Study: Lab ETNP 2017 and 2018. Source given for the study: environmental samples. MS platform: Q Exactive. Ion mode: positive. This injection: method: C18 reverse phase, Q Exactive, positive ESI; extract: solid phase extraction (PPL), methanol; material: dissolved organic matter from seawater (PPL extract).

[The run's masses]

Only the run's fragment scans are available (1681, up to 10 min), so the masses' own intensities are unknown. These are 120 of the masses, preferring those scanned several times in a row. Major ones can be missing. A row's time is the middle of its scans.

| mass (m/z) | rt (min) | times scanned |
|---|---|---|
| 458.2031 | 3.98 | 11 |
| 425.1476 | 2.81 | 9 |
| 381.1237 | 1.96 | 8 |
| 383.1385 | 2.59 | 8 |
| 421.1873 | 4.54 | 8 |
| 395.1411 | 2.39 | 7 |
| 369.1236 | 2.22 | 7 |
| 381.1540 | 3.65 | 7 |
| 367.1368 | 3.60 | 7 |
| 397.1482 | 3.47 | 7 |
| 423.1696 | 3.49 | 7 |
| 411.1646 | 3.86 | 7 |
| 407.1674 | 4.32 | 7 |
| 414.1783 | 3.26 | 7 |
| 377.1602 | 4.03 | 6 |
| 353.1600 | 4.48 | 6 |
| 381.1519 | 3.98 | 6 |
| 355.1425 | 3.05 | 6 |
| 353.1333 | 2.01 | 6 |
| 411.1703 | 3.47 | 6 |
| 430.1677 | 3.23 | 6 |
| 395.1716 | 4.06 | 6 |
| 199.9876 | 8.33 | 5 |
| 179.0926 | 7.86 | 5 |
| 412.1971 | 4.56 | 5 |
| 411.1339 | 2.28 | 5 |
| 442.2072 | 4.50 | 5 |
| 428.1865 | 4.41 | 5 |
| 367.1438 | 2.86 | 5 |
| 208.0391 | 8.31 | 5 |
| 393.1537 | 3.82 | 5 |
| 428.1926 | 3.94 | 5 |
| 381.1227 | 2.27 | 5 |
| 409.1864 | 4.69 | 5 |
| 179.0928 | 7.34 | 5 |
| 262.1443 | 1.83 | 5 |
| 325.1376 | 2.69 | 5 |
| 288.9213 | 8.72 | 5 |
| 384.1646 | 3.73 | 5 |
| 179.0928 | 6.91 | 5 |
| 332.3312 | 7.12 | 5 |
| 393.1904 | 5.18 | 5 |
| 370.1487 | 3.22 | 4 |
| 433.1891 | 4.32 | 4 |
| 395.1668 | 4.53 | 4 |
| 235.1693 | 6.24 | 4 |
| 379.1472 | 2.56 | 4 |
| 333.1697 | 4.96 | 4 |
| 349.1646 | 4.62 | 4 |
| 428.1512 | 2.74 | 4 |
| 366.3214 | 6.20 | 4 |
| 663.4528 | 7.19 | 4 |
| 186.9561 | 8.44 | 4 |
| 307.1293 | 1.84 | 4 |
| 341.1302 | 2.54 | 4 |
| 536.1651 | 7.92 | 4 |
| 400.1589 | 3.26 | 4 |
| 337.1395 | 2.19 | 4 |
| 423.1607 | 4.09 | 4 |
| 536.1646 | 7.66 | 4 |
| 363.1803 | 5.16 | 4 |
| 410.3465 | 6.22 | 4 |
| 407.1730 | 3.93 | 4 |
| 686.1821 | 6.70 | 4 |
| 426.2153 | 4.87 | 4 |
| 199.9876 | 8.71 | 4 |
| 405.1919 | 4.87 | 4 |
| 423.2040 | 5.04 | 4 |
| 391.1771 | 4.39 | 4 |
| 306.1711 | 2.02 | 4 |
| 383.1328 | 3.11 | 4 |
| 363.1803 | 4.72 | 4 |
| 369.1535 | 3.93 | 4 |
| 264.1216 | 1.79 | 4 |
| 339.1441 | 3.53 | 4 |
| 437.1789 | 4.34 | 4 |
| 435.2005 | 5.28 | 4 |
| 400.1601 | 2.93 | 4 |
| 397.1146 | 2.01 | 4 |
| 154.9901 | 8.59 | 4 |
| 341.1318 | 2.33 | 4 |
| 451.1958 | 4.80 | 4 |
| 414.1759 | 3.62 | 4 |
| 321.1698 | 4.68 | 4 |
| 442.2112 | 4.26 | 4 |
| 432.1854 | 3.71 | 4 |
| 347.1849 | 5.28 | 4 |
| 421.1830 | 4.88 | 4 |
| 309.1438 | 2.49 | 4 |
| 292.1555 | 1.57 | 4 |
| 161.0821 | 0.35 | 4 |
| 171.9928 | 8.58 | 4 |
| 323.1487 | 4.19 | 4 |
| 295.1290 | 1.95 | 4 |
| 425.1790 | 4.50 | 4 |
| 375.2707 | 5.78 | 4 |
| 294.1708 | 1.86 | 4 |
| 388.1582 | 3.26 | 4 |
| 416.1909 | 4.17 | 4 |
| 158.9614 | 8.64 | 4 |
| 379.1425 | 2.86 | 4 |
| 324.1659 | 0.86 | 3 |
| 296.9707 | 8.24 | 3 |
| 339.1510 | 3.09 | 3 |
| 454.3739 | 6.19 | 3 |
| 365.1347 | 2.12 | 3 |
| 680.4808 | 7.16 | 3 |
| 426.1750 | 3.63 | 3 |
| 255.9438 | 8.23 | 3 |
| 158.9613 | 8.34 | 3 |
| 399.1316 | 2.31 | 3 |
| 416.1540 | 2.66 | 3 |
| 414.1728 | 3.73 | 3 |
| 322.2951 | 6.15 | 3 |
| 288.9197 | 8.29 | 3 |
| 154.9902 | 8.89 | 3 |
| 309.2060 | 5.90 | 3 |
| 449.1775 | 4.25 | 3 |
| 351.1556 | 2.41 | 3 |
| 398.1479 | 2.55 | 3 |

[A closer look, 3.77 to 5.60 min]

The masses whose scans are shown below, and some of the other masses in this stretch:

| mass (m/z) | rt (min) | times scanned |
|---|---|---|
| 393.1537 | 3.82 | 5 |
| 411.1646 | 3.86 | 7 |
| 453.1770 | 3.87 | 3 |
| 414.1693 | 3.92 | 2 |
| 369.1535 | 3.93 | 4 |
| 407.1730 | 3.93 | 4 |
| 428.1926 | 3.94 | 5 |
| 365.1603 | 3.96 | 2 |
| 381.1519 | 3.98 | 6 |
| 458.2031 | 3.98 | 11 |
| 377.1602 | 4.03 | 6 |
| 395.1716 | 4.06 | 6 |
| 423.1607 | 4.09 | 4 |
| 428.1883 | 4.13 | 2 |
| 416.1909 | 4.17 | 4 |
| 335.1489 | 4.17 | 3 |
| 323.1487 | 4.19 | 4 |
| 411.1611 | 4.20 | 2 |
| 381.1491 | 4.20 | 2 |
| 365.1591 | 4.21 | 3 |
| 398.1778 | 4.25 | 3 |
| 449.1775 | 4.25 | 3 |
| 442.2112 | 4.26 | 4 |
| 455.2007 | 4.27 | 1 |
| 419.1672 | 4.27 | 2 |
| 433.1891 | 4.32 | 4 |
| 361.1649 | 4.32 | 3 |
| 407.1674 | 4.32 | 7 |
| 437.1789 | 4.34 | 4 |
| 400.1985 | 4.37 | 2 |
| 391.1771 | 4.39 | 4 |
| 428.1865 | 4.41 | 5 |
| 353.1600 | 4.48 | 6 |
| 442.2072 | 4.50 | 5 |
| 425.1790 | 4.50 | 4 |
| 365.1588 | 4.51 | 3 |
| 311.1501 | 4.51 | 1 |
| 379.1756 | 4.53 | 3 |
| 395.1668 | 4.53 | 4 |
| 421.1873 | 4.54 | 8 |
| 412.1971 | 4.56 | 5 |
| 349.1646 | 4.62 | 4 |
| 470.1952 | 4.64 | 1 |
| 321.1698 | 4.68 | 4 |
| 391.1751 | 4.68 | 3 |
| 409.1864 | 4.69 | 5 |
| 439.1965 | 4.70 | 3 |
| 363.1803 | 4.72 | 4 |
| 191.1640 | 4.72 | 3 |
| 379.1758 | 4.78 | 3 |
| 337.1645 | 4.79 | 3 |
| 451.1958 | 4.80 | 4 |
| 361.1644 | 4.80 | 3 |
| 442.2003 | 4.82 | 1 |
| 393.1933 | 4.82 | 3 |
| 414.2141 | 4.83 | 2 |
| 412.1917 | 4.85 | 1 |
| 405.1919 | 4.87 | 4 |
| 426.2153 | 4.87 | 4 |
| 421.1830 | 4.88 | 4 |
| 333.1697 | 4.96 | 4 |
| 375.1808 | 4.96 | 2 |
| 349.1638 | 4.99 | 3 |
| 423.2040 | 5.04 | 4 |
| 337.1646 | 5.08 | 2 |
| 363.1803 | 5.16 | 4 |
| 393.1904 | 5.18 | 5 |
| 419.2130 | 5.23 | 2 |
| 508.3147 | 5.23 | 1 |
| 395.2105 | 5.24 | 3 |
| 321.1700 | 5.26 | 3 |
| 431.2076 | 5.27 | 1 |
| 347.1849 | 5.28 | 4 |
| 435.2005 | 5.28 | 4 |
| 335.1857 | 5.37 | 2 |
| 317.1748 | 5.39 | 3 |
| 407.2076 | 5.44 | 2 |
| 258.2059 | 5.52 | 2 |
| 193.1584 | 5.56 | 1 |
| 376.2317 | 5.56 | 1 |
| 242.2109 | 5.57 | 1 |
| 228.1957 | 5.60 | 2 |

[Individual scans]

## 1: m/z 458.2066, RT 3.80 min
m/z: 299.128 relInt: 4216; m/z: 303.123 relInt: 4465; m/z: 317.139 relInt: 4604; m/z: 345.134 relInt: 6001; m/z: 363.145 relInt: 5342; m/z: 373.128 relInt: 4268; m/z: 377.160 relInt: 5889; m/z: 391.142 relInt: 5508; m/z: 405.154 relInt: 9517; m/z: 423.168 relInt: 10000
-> Likely metal adduct ion.

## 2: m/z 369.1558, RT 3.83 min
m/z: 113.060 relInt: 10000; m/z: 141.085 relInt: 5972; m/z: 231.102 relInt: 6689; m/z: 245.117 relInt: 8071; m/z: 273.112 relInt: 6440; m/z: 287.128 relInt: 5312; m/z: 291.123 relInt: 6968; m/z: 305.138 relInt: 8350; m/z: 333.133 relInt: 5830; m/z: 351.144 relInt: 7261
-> C18H25O8+; most likely C18H24O8 as [M+H]+. No structure assigned.
Peak assignments: 351.144: C18H23O7+ (loss of H2O) | 333.133: C18H21O6+ (loss of 2 H2O) | 305.138: C17H21O5+ (loss of CH2O2 + H2O) | 291.123: C16H19O5+ (loss of C2H6O3) | 287.128: C17H19O4+ | 273.112: C16H17O4+ | 245.117: C15H17O3+ | 231.102: C14H15O3+ | 113.060: C6H9O2+

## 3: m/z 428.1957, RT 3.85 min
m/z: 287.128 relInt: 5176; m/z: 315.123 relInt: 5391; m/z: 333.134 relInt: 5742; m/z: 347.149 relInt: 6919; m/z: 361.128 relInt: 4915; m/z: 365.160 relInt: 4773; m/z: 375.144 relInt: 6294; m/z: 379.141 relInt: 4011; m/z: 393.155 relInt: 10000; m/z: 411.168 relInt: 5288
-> Ion formula probably C23H32ClNNaO3+. This ion alone may not settle the call.

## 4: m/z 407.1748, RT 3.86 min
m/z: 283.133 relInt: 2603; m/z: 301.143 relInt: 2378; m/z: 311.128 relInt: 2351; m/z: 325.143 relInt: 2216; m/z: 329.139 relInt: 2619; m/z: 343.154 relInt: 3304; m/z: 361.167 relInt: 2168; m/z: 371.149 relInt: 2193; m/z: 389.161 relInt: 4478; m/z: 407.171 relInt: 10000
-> Probably not a sample metabolite as such: calcium adduct ion, CaC17H34NO5Cl+.

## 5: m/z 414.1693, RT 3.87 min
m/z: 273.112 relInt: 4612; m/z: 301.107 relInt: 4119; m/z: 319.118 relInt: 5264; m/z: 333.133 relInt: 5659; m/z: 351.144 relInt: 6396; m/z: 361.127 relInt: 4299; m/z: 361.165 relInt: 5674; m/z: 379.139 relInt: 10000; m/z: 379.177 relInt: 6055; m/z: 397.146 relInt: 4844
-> Likely metal adduct ion.

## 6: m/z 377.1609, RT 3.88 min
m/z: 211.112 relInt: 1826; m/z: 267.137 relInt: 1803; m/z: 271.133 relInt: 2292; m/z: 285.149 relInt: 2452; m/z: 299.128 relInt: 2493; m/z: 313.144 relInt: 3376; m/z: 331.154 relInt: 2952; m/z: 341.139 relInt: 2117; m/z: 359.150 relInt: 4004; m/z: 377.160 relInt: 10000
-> C20H25O7+; most likely C20H24O7 as [M+H]+. No structure assigned.
Peak assignments: 377.160: precursor | 341.139: C20H21O5+ (loss of 2 H2O) | 331.154: C19H23O5+ (loss of CH2O2) | 313.144: C19H21O4+ (loss of CH2O2 + H2O) | 299.128: C18H19O4+ (loss of C2H6O3) | 285.149: C18H21O3+ (loss of C2H4O4) | 271.133: C17H19O3+ | 267.137: C18H19O2+ | 211.112: C15H15O+
Candidates for C20H24O7 [M+H]+, with the chance of each: Ailanthone, C=C1C(O)C2(O)OCC34C(CC5C(C)=CC(=O)C(O)C5(C)C23)OC(=O)CC14 7% | CC1C(=O)OC2CC34C5CC(C(C)(C)C)C36CC(=O)OC6OC4(C(=O)O5)C21 5% | Shinjudilactone, CC1=CC(=O)C(O)C2(C)C1CC1OC(=O)CC3C(C)C4(O)C(=O)OCC13C42 5% | none of these 83%

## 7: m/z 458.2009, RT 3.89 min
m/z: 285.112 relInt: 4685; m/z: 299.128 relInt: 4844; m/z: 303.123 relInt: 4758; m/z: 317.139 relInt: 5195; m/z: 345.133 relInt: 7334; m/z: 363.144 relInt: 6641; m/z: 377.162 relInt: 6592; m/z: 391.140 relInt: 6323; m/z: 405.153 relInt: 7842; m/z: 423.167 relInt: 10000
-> C21H32NO10+; most likely C21H28O10 as [M+NH4]+. No structure assigned.
Peak assignments: 363.144: C19H23O7+ | 345.133: C19H21O6+ | 317.139: C18H21O5+ | 299.128: C18H19O4+

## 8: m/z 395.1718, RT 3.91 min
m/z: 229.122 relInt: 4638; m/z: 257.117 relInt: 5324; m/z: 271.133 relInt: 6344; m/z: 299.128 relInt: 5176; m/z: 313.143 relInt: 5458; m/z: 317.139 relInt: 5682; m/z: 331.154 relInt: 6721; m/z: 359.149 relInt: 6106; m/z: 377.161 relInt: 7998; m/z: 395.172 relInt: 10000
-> C20H27O8+; most likely C20H26O8 as [M+H]+. No structure assigned.
Peak assignments: 395.172: precursor | 359.149: C20H23O6+ (loss of 2 H2O) | 331.154: C19H23O5+ (loss of CH2O2 + H2O) | 317.139: C18H21O5+ (loss of C2H6O3) | 313.143: C19H21O4+ | 299.128: C18H19O4+ | 271.133: C17H19O3+ | 257.117: C16H17O3+ | 229.122: C15H17O2+

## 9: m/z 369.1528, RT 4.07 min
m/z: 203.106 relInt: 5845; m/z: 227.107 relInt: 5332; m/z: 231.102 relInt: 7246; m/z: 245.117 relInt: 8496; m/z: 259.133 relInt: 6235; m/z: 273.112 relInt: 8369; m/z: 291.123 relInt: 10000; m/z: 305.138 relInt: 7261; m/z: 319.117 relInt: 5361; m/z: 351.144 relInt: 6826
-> C18H25O8+; most likely C18H24O8 as [M+H]+. No structure assigned.
Peak assignments: 351.144: C18H23O7+ (loss of H2O) | 319.117: C17H19O6+ | 305.138: C17H21O5+ (loss of CH2O2 + H2O) | 291.123: C16H19O5+ (loss of C2H6O3) | 273.112: C16H17O4+ | 259.133: C16H19O3+ | 245.117: C15H17O3+ | 231.102: C14H15O3+ | 227.107: C15H15O2+ | 203.106: C13H15O2+

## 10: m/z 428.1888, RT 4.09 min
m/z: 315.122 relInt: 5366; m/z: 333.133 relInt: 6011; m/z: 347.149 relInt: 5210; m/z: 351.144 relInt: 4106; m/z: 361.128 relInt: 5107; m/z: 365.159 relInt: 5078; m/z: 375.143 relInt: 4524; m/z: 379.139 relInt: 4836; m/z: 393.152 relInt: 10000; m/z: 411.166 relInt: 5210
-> Mass differences fit H2O + NH3 to 393.152.

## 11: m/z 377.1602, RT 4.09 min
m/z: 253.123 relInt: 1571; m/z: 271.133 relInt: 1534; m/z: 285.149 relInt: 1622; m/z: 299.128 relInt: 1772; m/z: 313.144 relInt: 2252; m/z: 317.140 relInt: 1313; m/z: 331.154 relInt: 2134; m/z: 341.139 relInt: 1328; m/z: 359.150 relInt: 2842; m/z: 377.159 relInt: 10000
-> Comes out with scan 8, and together they fit one molecule, C20H26O8, as [M+H]+ there and [M+H-H2O]+ here. That would make the ion C20H25O7+.
Peak assignments: 377.159: precursor | 359.150: C20H23O6+ (loss of H2O) | 341.139: C20H21O5+ (loss of 2 H2O) | 331.154: C19H23O5+ (loss of CH2O2) | 313.144: C19H21O4+ (loss of CH2O2 + H2O) | 299.128: C18H19O4+ (loss of C2H6O3) | 285.149: C18H21O3+ (loss of C2H4O4) | 271.133: C17H19O3+ | 253.123: C17H17O2+
Candidates for C20H24O7 [M+H]+, with the chance of each: Ailanthone, C=C1C(O)C2(O)OCC34C(CC5C(C)=CC(=O)C(O)C5(C)C23)OC(=O)CC14 7% | CC1C(=O)OC2CC34C5CC(C(C)(C)C)C36CC(=O)OC6OC4(C(=O)O5)C21 5% | Shinjudilactone, CC1=CC(=O)C(O)C2(C)C1CC1OC(=O)CC3C(C)C4(O)C(=O)OCC13C42 5% | none of these 83%

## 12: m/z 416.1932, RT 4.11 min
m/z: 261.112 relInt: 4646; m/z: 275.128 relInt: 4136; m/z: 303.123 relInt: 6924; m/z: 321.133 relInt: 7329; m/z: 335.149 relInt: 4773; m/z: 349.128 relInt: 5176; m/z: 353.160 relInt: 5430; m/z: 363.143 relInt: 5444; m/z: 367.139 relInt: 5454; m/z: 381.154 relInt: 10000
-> Probably not a sample metabolite as such: calcium adduct ion, CaC15H36O10+.

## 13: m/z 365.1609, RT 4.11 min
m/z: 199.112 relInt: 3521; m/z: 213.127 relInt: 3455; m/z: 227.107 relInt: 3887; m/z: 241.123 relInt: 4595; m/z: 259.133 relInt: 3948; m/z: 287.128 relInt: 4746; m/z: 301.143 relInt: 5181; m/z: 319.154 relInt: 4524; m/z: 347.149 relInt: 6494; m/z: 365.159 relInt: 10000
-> C19H25O7+; most likely C19H24O7 as [M+H]+. No structure assigned.
Peak assignments: 365.159: precursor | 347.149: C19H23O6+ (loss of H2O) | 319.154: C18H23O5+ (loss of CH2O2) | 301.143: C18H21O4+ (loss of CH2O2 + H2O) | 287.128: C17H19O4+ (loss of C2H6O3) | 259.133: C16H19O3+ | 241.123: C16H17O2+ | 227.107: C15H15O2+ | 213.127: C15H17O+ | 199.112: C14H15O+

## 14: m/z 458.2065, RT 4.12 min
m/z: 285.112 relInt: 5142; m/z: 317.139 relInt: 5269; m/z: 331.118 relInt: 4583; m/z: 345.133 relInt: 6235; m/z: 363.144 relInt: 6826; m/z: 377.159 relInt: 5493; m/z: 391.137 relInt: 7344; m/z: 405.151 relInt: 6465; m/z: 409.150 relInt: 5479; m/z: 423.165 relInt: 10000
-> Likely metal adduct ion.

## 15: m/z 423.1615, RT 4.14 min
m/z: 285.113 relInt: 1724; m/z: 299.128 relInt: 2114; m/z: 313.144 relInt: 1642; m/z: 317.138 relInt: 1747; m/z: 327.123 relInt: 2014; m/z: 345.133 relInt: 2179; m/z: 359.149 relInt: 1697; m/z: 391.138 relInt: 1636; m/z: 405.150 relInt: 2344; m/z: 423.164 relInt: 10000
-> Probably not a sample metabolite as such: calcium adduct ion, CaC16H33NO7S+. This scan alone may not settle the call.

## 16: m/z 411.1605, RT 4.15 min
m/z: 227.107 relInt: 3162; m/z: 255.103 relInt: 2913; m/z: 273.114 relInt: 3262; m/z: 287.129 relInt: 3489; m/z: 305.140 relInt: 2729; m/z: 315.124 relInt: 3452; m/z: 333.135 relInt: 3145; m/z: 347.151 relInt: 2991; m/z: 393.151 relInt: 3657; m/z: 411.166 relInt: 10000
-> Probably not a sample metabolite as such: calcium adduct ion, CaC15H33NO7S+.

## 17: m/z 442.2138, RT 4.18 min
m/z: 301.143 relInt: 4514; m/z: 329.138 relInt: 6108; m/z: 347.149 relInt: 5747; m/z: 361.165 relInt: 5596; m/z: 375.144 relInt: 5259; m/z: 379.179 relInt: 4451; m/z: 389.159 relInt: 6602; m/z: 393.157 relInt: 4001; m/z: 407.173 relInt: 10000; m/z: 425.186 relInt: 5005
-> Mass differences fit NH3 to 425.186.

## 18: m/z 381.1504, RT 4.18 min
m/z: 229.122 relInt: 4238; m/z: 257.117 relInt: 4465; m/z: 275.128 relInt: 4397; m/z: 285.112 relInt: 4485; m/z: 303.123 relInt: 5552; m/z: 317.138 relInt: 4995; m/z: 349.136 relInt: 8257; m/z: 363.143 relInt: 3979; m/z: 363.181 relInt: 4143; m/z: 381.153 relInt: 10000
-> Probably not a sample metabolite as such: calcium adduct ion, CaC14H31NO6S+.

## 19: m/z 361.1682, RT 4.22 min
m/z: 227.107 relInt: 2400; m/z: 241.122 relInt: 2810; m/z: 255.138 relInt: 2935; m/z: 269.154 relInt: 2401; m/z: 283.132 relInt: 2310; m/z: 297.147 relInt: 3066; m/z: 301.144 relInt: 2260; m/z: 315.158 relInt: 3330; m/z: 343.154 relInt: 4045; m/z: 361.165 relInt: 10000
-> Unknown.

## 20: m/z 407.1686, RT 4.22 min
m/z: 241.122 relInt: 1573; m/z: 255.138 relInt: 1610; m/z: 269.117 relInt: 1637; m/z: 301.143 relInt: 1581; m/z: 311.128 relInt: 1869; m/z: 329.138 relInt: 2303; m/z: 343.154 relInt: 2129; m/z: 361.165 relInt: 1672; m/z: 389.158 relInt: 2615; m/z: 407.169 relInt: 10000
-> C21H27O8+; most likely C21H26O8 as [M+H]+. No structure assigned.
Peak assignments: 407.169: precursor | 361.165: C20H25O6+ (loss of CH2O2) | 343.154: C20H23O5+ (loss of CH2O2 + H2O) | 329.138: C19H21O5+ (loss of C2H6O3) | 311.128: C19H19O4+ | 301.143: C18H21O4+ | 269.117: C17H17O3+ | 255.138: C17H19O2+ | 241.122: C16H17O2+

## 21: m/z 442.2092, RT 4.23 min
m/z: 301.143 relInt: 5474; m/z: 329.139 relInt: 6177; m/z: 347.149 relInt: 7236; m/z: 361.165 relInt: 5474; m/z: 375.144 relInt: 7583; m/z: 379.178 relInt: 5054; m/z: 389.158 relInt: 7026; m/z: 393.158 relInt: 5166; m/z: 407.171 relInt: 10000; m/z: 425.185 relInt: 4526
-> C21H32NO9+; most likely C21H28O9 as [M+NH4]+. No structure assigned.
Peak assignments: 375.144: C20H23O7+ | 361.165: C20H25O6+ | 347.149: C19H23O6+ | 329.139: C19H21O5+ | 301.143: C18H21O4+

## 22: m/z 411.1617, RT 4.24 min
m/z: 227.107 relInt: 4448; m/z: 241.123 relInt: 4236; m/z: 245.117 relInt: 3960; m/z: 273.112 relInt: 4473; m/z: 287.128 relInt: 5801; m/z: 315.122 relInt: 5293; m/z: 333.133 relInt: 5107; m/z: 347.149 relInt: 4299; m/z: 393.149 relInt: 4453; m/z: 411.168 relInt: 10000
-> Probably not a sample metabolite as such: calcium adduct ion, CaC15H33NO7S+.

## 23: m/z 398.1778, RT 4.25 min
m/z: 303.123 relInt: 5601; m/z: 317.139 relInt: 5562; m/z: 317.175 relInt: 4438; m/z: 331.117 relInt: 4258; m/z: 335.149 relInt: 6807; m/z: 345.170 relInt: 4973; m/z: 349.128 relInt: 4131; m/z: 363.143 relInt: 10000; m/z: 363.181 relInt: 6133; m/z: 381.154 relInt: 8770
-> No confident match or formula.

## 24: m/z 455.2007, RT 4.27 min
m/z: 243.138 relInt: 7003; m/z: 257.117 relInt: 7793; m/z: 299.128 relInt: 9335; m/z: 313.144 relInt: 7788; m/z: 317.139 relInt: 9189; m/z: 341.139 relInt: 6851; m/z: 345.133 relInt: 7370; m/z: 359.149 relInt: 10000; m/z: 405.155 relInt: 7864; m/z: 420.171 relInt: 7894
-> Probably not a sample metabolite as such: calcium adduct ion, CaC16H37N3O7S+.

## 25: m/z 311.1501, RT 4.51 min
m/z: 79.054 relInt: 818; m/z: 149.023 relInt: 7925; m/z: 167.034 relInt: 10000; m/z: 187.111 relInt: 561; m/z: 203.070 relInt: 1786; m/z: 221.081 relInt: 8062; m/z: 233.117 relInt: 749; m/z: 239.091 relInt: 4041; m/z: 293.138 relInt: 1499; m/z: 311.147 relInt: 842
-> C16H23O6+; most likely C16H22O6 as [M+H]+. No structure assigned. Class: Benzene and substituted derivatives.
Peak assignments: 311.147: precursor | 293.138: C16H21O5+ (loss of H2O) | 239.091: C12H15O5+ (loss of C4H8O) | 233.117: C14H17O3+ (loss of C2H6O3) | 221.081: C12H13O4+ (loss of C4H10O2) | 187.111: C13H15O+ | 167.034: C8H7O4+ | 149.023: C8H5O3+ | 79.054: C6H7+

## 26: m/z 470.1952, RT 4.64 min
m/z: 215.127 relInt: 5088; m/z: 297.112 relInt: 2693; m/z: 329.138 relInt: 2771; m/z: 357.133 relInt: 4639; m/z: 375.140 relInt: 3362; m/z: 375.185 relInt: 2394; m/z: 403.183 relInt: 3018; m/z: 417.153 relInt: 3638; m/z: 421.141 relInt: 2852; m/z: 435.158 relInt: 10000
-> Mass differences fit H2O + NH3 to 435.158.

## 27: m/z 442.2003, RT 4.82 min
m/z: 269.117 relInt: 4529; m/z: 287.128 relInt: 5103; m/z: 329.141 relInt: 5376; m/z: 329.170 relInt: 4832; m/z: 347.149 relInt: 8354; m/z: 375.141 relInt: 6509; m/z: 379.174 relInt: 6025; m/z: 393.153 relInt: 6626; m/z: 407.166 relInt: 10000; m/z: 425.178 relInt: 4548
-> Unassigned.

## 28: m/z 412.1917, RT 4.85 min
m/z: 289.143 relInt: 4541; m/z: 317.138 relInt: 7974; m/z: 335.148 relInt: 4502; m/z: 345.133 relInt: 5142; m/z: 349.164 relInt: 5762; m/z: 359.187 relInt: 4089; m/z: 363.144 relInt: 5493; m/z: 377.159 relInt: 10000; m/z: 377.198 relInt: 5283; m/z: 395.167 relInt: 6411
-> Unassigned.

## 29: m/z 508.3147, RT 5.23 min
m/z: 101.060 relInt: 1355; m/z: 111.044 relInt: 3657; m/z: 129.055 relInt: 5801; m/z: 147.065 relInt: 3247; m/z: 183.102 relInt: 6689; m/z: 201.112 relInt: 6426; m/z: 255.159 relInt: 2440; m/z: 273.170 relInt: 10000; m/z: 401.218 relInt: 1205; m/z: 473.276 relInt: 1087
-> By mass alone: 147.065 C6H11O4+, 129.055 C6H9O3+, 111.044 C6H7O2+, 101.060 C5H9O2+.

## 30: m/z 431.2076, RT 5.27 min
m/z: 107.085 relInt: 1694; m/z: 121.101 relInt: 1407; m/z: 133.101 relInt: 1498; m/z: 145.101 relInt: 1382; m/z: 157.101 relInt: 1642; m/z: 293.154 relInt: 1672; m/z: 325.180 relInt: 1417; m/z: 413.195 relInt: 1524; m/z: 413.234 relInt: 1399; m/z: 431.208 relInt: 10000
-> Ion formula probably C24H31O7+. This scan alone may not settle the call.
Peak assignments: 431.208: precursor | 413.195: C24H29O6+ (loss of H2O) | 325.180: C21H25O3+ | 293.154: C20H21O2+ | 157.101: C12H13+ | 145.101: C11H13+ | 133.101: C10H13+ | 121.101: C9H13+ | 107.085: C8H11+
Candidates for C24H30O7 [M+H]+, with the chance of each: COC(=O)C1CC23OC2C(=O)CCC3(C)C23OC2CC2(C)C(CCC24CCC(=O)O4)C13 19% | COC(=O)C1C(O)C2=CC(=O)CCC2(C)C23OC2CC2(C)C(CCC24CCC(=O)O4)C13 5% | COC(=O)C1CC2=COC(=O)CCC2(C)C23OC2CC2(C)C(CCC24CCC(=O)O4)C13 4% | CC1OC2OC(=O)C3(C)CC4=C(CO)C5=C(CCC4(C)C(C1=O)C23)C(C)(C)OC(=O)C5 3% | none of these 69%

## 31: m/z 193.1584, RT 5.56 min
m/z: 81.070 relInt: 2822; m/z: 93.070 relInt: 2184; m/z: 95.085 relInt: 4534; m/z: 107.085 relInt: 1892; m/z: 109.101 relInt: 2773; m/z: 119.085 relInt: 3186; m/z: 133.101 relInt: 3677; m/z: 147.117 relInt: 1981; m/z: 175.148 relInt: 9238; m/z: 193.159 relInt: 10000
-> The ion is C13H21O+. May be an in-source fragment.
Peak assignments: 193.159: precursor | 175.148: C13H19+ (loss of H2O) | 147.117: C11H15+ (loss of C2H6O) | 133.101: C10H13+ (loss of C3H8O) | 119.085: C9H11+ (loss of C4H10O) | 109.101: C8H13+ (loss of C5H8O) | 107.085: C8H11+ (loss of C5H10O) | 95.085: C7H11+ (loss of C6H10O) | 93.070: C7H9+ | 81.070: C6H9+

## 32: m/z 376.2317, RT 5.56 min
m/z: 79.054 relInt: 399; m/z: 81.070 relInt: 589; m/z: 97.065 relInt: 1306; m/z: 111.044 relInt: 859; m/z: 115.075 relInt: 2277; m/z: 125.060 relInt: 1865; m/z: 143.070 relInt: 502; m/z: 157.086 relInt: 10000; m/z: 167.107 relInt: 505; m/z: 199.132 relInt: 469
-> C18H34NO7+; most likely C18H30O7 as [M+NH4]+. No structure assigned.
Peak assignments: 199.132: C11H19O3+ | 167.107: C10H15O2+ | 157.086: C8H13O3+ | 143.070: C7H11O3+ | 125.060: C7H9O2+ | 115.075: C6H11O2+ | 111.044: C6H7O2+ | 97.065: C6H9O+ | 81.070: C6H9+

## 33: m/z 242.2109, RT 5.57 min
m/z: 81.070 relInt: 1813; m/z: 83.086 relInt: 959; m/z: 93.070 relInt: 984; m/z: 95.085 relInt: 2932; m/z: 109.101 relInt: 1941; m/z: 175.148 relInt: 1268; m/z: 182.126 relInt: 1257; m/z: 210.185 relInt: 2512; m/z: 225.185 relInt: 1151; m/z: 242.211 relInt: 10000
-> The ion is C14H28NO2+.
Peak assignments: 242.211: precursor | 225.185: C14H25O2+ (loss of NH3) | 210.185: C13H24NO+ (loss of CH4O) | 175.148: C13H19+ | 109.101: C8H13+ | 95.085: C7H11+ | 93.070: C7H9+ | 83.086: C6H11+ | 81.070: C6H9+

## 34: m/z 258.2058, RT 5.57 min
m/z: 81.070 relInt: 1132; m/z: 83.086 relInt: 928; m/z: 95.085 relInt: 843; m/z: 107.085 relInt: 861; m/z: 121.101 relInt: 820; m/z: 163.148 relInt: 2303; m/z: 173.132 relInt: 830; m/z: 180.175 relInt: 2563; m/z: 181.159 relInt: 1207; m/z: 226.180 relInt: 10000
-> C14H28NO3+; most likely C14H27NO3 as [M+H]+. No structure assigned.
Peak assignments: 226.180: C13H24NO2+ (loss of CH4O) | 181.159: C12H21O+ (loss of C2H7NO2) | 180.175: C12H22N+ (loss of C2H6O3) | 173.132: C13H17+ | 163.148: C12H19+ | 121.101: C9H13+ | 107.085: C8H11+ | 95.085: C7H11+ | 83.086: C6H11+ | 81.070: C6H9+
Candidates for C14H27NO3 [M+H]+, with the chance of each: COC(=O)CCCCCCCCCCCC(N)=O (in silico) 9% | 14-amino-14-oxotetradecanoic acid, NC(=O)CCCCCCCCCCCCC(=O)O (in silico) 3% | none of these 88%

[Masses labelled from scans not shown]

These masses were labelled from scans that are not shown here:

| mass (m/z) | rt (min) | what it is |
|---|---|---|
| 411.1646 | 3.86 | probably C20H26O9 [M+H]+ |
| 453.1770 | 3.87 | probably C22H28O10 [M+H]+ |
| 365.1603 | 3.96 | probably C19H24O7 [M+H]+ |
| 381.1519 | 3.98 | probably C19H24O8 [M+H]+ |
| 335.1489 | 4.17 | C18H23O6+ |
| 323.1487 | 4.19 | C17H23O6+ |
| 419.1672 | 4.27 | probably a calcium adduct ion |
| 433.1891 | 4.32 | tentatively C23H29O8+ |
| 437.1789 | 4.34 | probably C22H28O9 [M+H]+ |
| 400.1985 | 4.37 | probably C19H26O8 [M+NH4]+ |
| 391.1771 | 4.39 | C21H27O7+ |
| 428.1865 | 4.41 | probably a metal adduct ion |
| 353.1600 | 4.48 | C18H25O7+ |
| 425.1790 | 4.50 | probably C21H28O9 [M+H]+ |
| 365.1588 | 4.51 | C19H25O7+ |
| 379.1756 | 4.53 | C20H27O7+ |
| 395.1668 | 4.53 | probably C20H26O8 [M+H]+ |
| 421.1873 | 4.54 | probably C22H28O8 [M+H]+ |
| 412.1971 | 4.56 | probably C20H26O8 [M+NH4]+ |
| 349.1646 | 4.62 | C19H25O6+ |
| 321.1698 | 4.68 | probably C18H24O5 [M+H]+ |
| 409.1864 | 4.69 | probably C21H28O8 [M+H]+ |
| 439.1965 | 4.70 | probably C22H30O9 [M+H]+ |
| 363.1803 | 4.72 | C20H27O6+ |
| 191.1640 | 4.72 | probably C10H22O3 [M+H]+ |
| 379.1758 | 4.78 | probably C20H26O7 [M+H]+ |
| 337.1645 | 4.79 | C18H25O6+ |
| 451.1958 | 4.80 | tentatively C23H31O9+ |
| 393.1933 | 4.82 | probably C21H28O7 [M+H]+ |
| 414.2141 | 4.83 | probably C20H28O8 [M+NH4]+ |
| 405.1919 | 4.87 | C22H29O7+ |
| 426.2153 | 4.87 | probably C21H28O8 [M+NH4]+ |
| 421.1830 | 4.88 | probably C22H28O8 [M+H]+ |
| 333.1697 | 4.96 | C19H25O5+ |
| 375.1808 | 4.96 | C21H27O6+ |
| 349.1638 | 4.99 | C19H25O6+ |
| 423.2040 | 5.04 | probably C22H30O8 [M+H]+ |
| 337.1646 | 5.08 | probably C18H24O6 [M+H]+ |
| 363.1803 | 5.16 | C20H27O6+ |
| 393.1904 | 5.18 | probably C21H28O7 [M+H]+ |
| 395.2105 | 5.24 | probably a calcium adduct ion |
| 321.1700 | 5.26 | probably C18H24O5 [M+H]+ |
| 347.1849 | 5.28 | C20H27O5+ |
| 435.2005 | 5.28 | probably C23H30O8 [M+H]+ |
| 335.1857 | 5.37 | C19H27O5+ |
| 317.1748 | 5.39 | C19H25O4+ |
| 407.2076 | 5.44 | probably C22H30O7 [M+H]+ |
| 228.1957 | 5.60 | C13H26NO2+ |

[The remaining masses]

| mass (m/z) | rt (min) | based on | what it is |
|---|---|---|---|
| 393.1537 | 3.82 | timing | probably [M+H-H2O]+ of the molecule that gives 411.1646 (C20H26O9) |
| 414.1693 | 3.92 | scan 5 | probably a metal adduct ion |
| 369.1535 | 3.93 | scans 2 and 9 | probably C18H24O8 [M+H]+ |
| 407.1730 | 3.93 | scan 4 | probably a calcium adduct ion |
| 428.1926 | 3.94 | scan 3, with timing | tentatively C23H32ClNNaO3+, though it may just be [M+NH4]+ of the molecule that gives 411.1646 (C20H26O9) |
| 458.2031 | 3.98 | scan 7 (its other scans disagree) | probably C21H28O10 [M+NH4]+ |
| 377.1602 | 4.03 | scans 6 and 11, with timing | probably [M+H-H2O]+ of the molecule that gives 395.1716 (C20H26O8) |
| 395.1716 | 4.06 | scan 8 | probably C20H26O8 [M+H]+ |
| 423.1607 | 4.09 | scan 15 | probably a calcium adduct ion |
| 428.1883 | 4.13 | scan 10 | unknown |
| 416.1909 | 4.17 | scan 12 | probably a calcium adduct ion |
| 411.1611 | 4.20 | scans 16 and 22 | probably a calcium adduct ion |
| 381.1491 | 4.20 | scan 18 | probably a calcium adduct ion |
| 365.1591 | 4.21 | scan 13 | probably C19H24O7 [M+H]+ |
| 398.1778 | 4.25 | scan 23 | unknown |
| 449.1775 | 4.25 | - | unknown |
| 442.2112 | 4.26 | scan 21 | probably C21H28O9 [M+NH4]+ |
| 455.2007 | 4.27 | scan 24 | probably a calcium adduct ion |
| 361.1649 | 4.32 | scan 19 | unknown |
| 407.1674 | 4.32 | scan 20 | probably C21H26O8 [M+H]+ |
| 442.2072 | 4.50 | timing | probably [M+NH4]+ of the molecule that gives 425.1790 (C21H28O9) |
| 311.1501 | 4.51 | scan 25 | probably C16H22O6 [M+H]+ |
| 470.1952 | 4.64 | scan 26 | unknown |
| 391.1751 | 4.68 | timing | probably [M+H-H2O]+ of the molecule that gives 409.1864 (C21H28O8) |
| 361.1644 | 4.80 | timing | probably [M+H-H2O]+ of the molecule that gives 379.1758 (C20H26O7) |
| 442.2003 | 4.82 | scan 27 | unknown |
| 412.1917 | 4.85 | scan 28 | unknown |
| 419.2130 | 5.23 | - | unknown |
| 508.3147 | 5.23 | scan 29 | unknown |
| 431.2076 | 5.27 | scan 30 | tentatively C24H31O7+ |
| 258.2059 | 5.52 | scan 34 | probably C14H27NO3 [M+H]+ |
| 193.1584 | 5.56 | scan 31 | C13H21O+ |
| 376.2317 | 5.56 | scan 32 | probably C18H30O7 [M+NH4]+ |
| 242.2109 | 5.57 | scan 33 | C14H28NO2+ |

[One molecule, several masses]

- At 3.86 min, 2 masses probably come from one molecule, C20H26O9: 411.1646 [M+H]+ and 393.1537 [M+H-H2O]+.
- At 4.06 min, 2 masses probably come from one molecule, C20H26O8: 395.1716 [M+H]+ and 377.1602 [M+H-H2O]+.
- At 4.50 min, 2 masses probably come from one molecule, C21H28O9: 425.1790 [M+H]+ and 442.2072 [M+NH4]+.
- At 4.69 min, 2 masses probably come from one molecule, C21H28O8: 409.1864 [M+H]+ and 391.1751 [M+H-H2O]+.
- At 4.78 min, 2 masses probably come from one molecule, C20H26O7: 379.1758 [M+H]+ and 361.1644 [M+H-H2O]+.